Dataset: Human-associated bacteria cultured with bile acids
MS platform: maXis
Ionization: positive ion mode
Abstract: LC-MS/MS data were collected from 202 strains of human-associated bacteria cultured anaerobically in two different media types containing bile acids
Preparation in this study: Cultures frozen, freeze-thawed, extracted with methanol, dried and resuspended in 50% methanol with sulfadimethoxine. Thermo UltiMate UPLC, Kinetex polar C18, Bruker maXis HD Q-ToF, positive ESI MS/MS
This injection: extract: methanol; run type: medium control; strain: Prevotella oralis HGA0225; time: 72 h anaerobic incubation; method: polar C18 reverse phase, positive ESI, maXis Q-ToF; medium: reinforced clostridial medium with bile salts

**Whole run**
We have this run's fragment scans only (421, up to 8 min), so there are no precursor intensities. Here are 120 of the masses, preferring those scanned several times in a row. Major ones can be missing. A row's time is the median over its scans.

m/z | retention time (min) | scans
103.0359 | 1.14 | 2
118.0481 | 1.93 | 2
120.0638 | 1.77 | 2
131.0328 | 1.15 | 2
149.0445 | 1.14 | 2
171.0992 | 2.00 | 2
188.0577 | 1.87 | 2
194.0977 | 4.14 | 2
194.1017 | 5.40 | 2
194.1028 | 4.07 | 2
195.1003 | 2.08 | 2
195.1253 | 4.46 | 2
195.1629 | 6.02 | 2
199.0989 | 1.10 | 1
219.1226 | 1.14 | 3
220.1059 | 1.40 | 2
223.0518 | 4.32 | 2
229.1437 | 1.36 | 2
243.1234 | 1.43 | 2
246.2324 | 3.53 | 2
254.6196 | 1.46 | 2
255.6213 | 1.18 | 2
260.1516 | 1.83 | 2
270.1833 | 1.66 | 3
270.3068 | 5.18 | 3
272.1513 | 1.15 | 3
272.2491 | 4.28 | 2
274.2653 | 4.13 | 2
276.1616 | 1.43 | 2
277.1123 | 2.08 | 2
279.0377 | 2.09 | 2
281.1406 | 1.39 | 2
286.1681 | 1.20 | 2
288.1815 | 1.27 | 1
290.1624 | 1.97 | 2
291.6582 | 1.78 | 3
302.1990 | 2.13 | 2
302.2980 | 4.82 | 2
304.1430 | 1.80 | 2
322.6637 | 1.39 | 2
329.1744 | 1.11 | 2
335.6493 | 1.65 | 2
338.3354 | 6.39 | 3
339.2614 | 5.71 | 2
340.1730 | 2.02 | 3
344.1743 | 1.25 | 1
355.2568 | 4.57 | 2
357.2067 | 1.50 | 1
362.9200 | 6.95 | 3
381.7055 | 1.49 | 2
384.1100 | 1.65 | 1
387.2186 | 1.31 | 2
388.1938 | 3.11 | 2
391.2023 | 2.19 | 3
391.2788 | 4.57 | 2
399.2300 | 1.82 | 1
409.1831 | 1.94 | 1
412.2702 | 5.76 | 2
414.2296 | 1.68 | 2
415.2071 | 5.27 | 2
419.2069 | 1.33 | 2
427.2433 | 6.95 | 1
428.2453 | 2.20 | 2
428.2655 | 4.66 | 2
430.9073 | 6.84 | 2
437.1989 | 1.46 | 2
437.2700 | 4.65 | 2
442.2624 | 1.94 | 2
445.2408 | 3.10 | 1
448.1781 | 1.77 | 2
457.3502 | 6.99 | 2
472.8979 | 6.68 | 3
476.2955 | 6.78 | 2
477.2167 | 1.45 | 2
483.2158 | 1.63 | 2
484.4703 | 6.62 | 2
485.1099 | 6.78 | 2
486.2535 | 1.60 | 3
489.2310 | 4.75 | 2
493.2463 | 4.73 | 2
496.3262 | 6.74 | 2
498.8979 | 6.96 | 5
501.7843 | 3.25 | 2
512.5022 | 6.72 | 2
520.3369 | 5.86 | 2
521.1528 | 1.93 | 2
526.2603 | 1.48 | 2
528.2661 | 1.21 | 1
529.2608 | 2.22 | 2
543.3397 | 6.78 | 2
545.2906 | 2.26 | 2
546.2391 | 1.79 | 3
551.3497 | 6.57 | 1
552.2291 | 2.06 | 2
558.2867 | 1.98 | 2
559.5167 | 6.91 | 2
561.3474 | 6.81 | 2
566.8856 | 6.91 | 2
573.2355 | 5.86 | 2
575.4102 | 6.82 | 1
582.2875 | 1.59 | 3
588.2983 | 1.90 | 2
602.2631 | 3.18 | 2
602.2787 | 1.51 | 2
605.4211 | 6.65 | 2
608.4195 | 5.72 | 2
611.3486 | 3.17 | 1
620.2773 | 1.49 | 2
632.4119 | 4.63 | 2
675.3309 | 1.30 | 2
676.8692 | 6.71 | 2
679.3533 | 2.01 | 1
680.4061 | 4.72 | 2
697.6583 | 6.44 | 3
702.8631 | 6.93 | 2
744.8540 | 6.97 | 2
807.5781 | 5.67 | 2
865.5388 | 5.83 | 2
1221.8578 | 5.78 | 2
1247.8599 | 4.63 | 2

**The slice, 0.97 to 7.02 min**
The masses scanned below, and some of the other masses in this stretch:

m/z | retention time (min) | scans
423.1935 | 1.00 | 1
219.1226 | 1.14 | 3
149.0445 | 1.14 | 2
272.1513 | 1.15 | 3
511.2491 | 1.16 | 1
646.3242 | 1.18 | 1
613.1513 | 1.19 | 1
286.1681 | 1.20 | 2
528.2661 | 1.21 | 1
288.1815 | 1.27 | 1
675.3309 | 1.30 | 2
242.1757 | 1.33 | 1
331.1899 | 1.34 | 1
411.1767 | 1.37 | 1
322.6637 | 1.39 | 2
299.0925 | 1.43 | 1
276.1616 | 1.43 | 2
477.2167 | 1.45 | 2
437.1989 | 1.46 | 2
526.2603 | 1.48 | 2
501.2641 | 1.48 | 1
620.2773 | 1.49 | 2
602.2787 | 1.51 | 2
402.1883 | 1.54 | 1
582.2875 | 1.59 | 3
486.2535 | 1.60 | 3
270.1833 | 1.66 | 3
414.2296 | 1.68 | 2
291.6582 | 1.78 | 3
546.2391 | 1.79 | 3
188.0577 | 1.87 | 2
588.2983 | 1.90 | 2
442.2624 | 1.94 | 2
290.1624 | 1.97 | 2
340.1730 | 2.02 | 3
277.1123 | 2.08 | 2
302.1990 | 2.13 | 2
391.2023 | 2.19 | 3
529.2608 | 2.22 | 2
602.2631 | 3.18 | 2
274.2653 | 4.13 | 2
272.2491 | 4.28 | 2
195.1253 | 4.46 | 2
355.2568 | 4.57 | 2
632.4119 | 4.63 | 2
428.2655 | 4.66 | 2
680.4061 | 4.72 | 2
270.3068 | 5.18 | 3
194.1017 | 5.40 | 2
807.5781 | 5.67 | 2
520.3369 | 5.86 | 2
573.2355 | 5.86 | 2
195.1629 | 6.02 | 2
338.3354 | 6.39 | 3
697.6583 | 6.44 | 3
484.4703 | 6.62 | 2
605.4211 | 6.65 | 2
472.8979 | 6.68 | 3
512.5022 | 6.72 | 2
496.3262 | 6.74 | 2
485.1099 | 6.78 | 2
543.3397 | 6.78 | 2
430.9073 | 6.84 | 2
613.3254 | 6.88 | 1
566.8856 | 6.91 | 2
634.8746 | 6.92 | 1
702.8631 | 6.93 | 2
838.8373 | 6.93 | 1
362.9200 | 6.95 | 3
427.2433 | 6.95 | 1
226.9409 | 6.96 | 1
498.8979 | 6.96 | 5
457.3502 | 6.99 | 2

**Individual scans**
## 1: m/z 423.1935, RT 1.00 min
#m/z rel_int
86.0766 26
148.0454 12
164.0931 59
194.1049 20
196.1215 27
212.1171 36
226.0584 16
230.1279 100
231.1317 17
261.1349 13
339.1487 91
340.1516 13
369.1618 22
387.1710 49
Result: Mass differences fit 2 H2O to 387.1710, 3 H2O to 369.1618.

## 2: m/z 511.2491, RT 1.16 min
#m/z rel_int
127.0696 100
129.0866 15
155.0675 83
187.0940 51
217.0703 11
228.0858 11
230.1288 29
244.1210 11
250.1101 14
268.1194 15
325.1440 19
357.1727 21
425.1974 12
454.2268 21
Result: Likely formula C22H34N6O8 ([M+H]+, ion C22H35N6O8+). A better scan would help confirm this. Confidence 0.81.
Peak assignments:
- 217.0703 = C9H13O6+
- 228.0858 = C10H14NO5+
- 230.1288 = C13H16N3O+
- 244.1210 = C14H16N2O2+•
- 357.1727 = C10H25N6O8+ (loss of C12H10)
- 454.2268 = C20H32N5O7+ (loss of C2H3NO)
Possible structures for C22H34N6O8 [M+H]+ (probability):
- CC(NC(=O)C1CCCN1C(=O)CNC(=O)C1CC(O)CN1C(=O)C1CCCN1C(=O)CN)C(=O)O (0.45)
- none of these (0.55)

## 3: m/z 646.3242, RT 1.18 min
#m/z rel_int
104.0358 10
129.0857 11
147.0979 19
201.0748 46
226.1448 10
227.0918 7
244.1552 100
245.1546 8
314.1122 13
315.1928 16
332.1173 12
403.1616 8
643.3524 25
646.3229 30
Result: Tentatively CSCCC(NC(=O)C(C)NC(=O)C(N)CCC(=O)O)C(=O)NC(C)C(=O)N1CCCC1C(=O)NC(CCCCN)C(=O)O or a related isomer (C27H47N7O9S, [M+H]+). Confidence 0.65. Likely class: Polypeptides. A better scan would help confirm this.
Peak assignments:
- 201.0748 = C9H13O5+
- 403.1616 = C11H27N6O8S+
- 646.3229 = C27H48N7O9S+ (precursor)

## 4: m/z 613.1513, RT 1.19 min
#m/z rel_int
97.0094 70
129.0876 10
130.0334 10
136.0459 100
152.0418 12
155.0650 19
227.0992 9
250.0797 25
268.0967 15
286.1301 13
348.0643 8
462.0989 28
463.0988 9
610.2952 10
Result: Tentative composition C20H26N10O11P+. A better scan would help confirm this. Confidence 0.72.
Possible structures for C20H25N10O11P [M+H]+ (probability):
- Nc1nc2c(ncn2C2OC(COP(=O)(O)OC3C(CO)OC(n4cnc5c(N)ncnc54)C3O)C(O)C2O)c(=O)[nH]1 (0.13)
- Nc1nc2c(ncn2C2OC(CO)C(O)C2OP(=O)(O)OCC2OC(n3cnc4c(N)ncnc43)C(O)C2O)c(=O)[nH]1 (0.09)
- Nc1nc2c(ncn2C2OC(CO)C(OP(=O)(O)OCC3OC(n4cnc5c(N)ncnc54)C(O)C3O)C2O)c(=O)[nH]1 (0.05)
- COC1OC(n2cnc3c(=O)[nH]c(N)nc32)C(O)C1OP(=O)(O)OCC1OC(n2cnc3c(N)ncnc32)C(O)C1O (0.03)
- none of these (0.70)

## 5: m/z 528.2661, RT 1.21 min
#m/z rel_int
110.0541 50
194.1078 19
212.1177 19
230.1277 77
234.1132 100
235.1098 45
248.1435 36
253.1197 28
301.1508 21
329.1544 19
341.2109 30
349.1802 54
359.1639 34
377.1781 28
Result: Likely formula C23H37N5O9 ([M+H]+, ion C23H38N5O9+). A better scan would help confirm this. Confidence 0.74.
Peak assignments:
- 212.1177 = C13H14N3+
- 230.1277 = C13H16N3O+
- 234.1132 = C13H16NO3+
- 235.1098 = C15H13N3+•
- 248.1435 = C18H18N+
- 253.1197 = C12H17N2O4+
- 329.1544 = C11H25N2O9+ (loss of C12H13N3)
- 349.1802 = C21H23N3O2+•
- 377.1781 = C15H27N3O8+•
Possible structures for C23H37N5O9 [M+H]+ (probability):
- CC(C)CC(NCC(=O)C(O)C(O)C(O)CO)C(=O)NC(Cc1cnc[nH]1)C(=O)N1CCCC1C(=O)O (in silico) (0.12)
- none of these (0.88)

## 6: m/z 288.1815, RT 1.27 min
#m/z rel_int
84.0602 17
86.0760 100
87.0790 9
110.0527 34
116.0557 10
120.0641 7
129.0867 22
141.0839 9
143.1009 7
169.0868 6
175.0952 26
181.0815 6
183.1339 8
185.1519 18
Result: Low-mass fragments fit 169.0868 C9H13O3+.

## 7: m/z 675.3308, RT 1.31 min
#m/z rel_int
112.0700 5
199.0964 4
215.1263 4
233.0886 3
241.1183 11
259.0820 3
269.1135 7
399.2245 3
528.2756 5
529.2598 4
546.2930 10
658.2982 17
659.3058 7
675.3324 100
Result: Likely formula C27H46N8O12 ([M+H]+, ion C27H47N8O12+). A better scan would help confirm this. Confidence 0.81.
Peak assignments:
- 199.0964 = C10H15O4+
- 675.3324 = C27H47N8O12+ (precursor)
Possible structures for C27H46N8O12 [M+H]+ (probability):
- CC(C)CC(NC(=O)C(CCC(=O)O)NC(=O)C(N)CCCN=C(N)N)C(=O)NC(CCC(=O)O)C(=O)NC(CCC(=O)O)C(=O)O (0.13)
- CCC(C)C(NC(=O)C(CCC(=O)O)NC(=O)C(N)CCCNC(=N)N)C(=O)NC(CCC(=O)O)C(=O)NC(CCC(=O)O)C(=O)O (in silico) (0.04)
- none of these (0.83)

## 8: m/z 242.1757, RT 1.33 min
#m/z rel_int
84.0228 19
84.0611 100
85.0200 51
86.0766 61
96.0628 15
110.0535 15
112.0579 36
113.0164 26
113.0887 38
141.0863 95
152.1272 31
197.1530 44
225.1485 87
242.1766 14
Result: Tentative composition C13H24NO3+. Much of the strong signal is not assigned to this ion.

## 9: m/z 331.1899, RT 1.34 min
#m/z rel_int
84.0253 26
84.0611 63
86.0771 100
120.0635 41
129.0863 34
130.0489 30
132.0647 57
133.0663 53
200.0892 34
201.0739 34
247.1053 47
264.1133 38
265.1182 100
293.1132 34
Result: Unknown.

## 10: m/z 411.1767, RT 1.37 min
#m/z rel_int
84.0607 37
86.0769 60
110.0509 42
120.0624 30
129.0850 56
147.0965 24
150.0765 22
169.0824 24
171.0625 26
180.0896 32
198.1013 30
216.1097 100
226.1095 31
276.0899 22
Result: Unknown.

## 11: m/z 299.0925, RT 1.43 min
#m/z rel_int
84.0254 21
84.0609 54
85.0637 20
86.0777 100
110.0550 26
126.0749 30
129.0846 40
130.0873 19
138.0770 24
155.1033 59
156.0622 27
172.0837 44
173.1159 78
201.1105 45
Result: Unassigned.

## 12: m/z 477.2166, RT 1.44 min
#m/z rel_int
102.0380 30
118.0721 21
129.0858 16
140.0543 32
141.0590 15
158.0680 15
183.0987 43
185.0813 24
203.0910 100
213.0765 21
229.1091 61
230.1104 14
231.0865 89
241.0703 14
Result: Tentative composition C19H33N4O10+. A better scan would help confirm this. Confidence 0.60.
Peak assignments:
- 203.0910 = C9H15O5+
- 229.1091 = C12H13N4O+
- 241.0703 = C11H13O6+

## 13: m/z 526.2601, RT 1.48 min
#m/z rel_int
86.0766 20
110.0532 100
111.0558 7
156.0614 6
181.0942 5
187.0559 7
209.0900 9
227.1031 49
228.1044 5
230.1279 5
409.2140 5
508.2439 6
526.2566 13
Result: Tentative composition C22H36N7O8+. A better scan would help confirm this. Much of the strong signal is not assigned to this ion.

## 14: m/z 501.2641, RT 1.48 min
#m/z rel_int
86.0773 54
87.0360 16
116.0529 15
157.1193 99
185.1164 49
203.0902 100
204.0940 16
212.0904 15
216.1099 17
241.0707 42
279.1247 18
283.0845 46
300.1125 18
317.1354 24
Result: Tentative composition C21H37N6O8+. A better scan would help confirm this. Confidence 0.59.
Peak assignments:
- 185.1164 = C10H17O3+
- 212.0904 = C8H12N4O3+•
- 216.1099 = C7H14N5O3+
- 279.1247 = C18H17NO2+•
- 317.1354 = C13H21N2O7+ (loss of C8H16N4O)
Possible structures for C21H36N6O8 [M+H]+ (probability):
- CC(C)CC(NC(=O)C(C)N)C(=O)NC(CC(N)=O)C(=O)NC(CO)C(=O)N1CCCC1C(=O)O (0.08)
- CCC(C)C(N)C(=O)NC(C)C(=O)NCC(=O)NCC(=O)N1CCCC1C(=O)NC(CO)C(=O)O (0.05)
- none of these (0.87)

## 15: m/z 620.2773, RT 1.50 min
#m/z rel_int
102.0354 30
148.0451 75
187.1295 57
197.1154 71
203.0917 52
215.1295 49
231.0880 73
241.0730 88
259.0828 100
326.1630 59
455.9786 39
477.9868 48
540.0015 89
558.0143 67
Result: Likely formula C25H41N5O13 ([M+H]+, ion C25H42N5O13+). A better scan would help confirm this. Confidence 0.90.
Peak assignments:
- 197.1154 = C9H15N3O2+•
- 215.1295 = C12H15N4+
- 231.0880 = C11H11N4O2+
- 259.0828 = C12H11N4O3+

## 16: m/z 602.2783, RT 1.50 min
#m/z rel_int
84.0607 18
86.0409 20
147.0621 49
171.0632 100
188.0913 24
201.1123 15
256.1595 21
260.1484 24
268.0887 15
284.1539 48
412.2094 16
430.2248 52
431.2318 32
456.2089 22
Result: Likely formula C24H39N7O11 ([M+H]+, ion C24H40N7O11+). A better scan would help confirm this. Confidence 0.85.
Peak assignments:
- 188.0913 = C8H14NO4+
- 260.1484 = C12H22NO5+
- 268.0887 = C6H14N5O7+
- 430.2248 = C13H32N7O9+ (loss of C11H8O2)
- 456.2089 = C19H30N5O8+ (loss of C5H10N2O3)

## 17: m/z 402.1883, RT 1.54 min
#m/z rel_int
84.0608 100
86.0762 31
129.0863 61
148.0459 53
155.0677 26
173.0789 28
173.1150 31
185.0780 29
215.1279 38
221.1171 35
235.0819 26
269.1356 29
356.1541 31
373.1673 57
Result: No confident match or formula.

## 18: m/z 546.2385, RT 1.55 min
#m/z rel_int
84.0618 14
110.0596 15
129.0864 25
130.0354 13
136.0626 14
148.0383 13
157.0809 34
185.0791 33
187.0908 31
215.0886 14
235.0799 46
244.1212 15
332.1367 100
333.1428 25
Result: Tentative composition C22H36N5O11+. A better scan would help confirm this. Confidence 0.73.
Peak assignments:
- 110.0596 = C6H8NO+
- 136.0626 = C5H6N5+
- 185.0791 = C7H11N3O3+•
- 215.0886 = C5H15N2O7+
- 244.1212 = C14H16N2O2+•
- 332.1367 = C17H20N2O5+•

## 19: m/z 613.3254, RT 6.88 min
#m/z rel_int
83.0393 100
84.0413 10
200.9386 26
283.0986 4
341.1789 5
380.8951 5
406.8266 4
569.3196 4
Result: Tentative composition C34H37N12+. A better scan would help confirm this. Much of the strong signal is not assigned to this ion.

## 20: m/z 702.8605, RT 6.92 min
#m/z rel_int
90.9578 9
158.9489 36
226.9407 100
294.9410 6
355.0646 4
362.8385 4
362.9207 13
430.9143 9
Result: Reads as salt cluster ion. A better scan would help confirm this. Confidence 0.74.

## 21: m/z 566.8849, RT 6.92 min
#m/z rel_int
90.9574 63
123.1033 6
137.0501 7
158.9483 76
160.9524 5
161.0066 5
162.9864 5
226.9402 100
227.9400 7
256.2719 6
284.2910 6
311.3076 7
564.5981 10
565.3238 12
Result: Reads as salt cluster ion. Confidence 0.80.

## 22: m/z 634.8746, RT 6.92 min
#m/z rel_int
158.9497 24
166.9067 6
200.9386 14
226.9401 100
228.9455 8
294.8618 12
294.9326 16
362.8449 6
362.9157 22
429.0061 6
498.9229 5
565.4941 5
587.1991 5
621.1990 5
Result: Reads as salt cluster ion. Confidence 0.65.

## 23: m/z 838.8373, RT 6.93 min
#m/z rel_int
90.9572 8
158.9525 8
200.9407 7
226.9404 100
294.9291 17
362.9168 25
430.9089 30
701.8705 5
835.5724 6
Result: Reads as salt cluster ion. A better scan would help confirm this. Confidence 0.67.

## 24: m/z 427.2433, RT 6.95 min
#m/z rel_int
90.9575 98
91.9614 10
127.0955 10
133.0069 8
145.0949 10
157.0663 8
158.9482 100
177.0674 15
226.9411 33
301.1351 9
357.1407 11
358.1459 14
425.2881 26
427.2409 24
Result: Tentative composition C24H36NaO5+. A better scan would help confirm this. Much of the strong signal is not assigned to this ion.

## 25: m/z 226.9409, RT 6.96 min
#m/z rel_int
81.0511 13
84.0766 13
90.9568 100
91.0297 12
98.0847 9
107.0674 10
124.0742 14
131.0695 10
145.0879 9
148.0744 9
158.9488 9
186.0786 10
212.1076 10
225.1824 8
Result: Tentative composition C8HCl2N2O2+. A better scan would help confirm this.

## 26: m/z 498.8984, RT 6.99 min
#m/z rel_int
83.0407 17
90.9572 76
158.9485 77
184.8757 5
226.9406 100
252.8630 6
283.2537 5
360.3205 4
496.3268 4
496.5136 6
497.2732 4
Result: Reads as salt cluster ion. Confidence 0.80.

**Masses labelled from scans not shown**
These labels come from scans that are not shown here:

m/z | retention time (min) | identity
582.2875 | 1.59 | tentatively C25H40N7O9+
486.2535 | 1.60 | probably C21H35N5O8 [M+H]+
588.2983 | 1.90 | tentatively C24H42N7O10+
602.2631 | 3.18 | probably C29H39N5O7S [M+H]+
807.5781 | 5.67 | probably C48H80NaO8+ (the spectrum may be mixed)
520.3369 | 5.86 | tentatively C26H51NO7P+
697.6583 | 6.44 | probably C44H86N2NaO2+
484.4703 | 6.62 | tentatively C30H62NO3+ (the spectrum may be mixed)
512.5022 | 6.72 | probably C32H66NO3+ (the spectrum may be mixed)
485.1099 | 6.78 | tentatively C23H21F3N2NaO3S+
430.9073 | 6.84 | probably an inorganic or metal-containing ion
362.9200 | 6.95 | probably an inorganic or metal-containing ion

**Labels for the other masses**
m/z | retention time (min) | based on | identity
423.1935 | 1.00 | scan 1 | unknown
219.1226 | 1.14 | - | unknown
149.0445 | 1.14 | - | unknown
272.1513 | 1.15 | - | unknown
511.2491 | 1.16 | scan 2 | probably C22H34N6O8 [M+H]+
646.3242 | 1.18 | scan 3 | tentatively CSCCC(NC(=O)C(C)NC(=O)C(N)CCC(=O)O)C(=O)NC(C)C(=O)N1CCCC1C(=O)NC(CCCCN)C(=O)O or an isomer, C27H47N7O9S [M+H]+
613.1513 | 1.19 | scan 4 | tentatively C20H26N10O11P+
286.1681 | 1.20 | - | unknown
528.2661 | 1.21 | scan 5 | probably C23H37N5O9 [M+H]+
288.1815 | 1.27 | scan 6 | unknown
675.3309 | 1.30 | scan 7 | probably C27H46N8O12 [M+H]+
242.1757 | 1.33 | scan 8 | tentatively C13H24NO3+ (the spectrum may be mixed)
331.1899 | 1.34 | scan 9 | unknown
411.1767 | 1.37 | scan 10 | unknown
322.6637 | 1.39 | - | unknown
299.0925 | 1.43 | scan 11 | unknown
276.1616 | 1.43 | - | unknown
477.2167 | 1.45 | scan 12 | tentatively C19H33N4O10+
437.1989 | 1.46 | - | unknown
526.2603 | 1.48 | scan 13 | tentatively C22H36N7O8+ (the spectrum may be mixed)
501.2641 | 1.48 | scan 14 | tentatively C21H37N6O8+
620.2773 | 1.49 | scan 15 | probably C25H41N5O13 [M+H]+
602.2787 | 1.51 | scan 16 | probably C24H39N7O11 [M+H]+
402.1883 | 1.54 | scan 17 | unknown
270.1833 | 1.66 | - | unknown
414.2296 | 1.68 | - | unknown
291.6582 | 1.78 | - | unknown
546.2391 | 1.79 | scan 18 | tentatively C22H36N5O11+
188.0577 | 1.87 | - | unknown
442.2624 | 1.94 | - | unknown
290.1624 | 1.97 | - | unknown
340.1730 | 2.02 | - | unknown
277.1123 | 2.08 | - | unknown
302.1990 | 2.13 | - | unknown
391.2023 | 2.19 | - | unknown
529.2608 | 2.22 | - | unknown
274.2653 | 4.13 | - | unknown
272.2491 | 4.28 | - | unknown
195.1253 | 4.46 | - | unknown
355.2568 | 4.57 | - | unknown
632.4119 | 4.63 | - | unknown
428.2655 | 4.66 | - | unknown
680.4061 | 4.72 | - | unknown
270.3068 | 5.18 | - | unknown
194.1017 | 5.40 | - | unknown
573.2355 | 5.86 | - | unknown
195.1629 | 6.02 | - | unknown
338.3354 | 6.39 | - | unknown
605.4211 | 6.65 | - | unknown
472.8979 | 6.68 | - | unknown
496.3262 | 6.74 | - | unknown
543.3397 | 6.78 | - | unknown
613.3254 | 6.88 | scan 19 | tentatively C34H37N12+ (the spectrum may be mixed)
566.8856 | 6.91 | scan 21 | probably a salt cluster ion
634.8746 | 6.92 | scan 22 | probably a salt cluster ion
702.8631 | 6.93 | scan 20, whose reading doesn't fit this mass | unknown
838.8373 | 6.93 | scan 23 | probably a salt cluster ion
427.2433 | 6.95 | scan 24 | tentatively C24H36NaO5+ (the spectrum may be mixed)
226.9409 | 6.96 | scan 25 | tentatively C8HCl2N2O2+
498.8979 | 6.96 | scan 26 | probably a salt cluster ion
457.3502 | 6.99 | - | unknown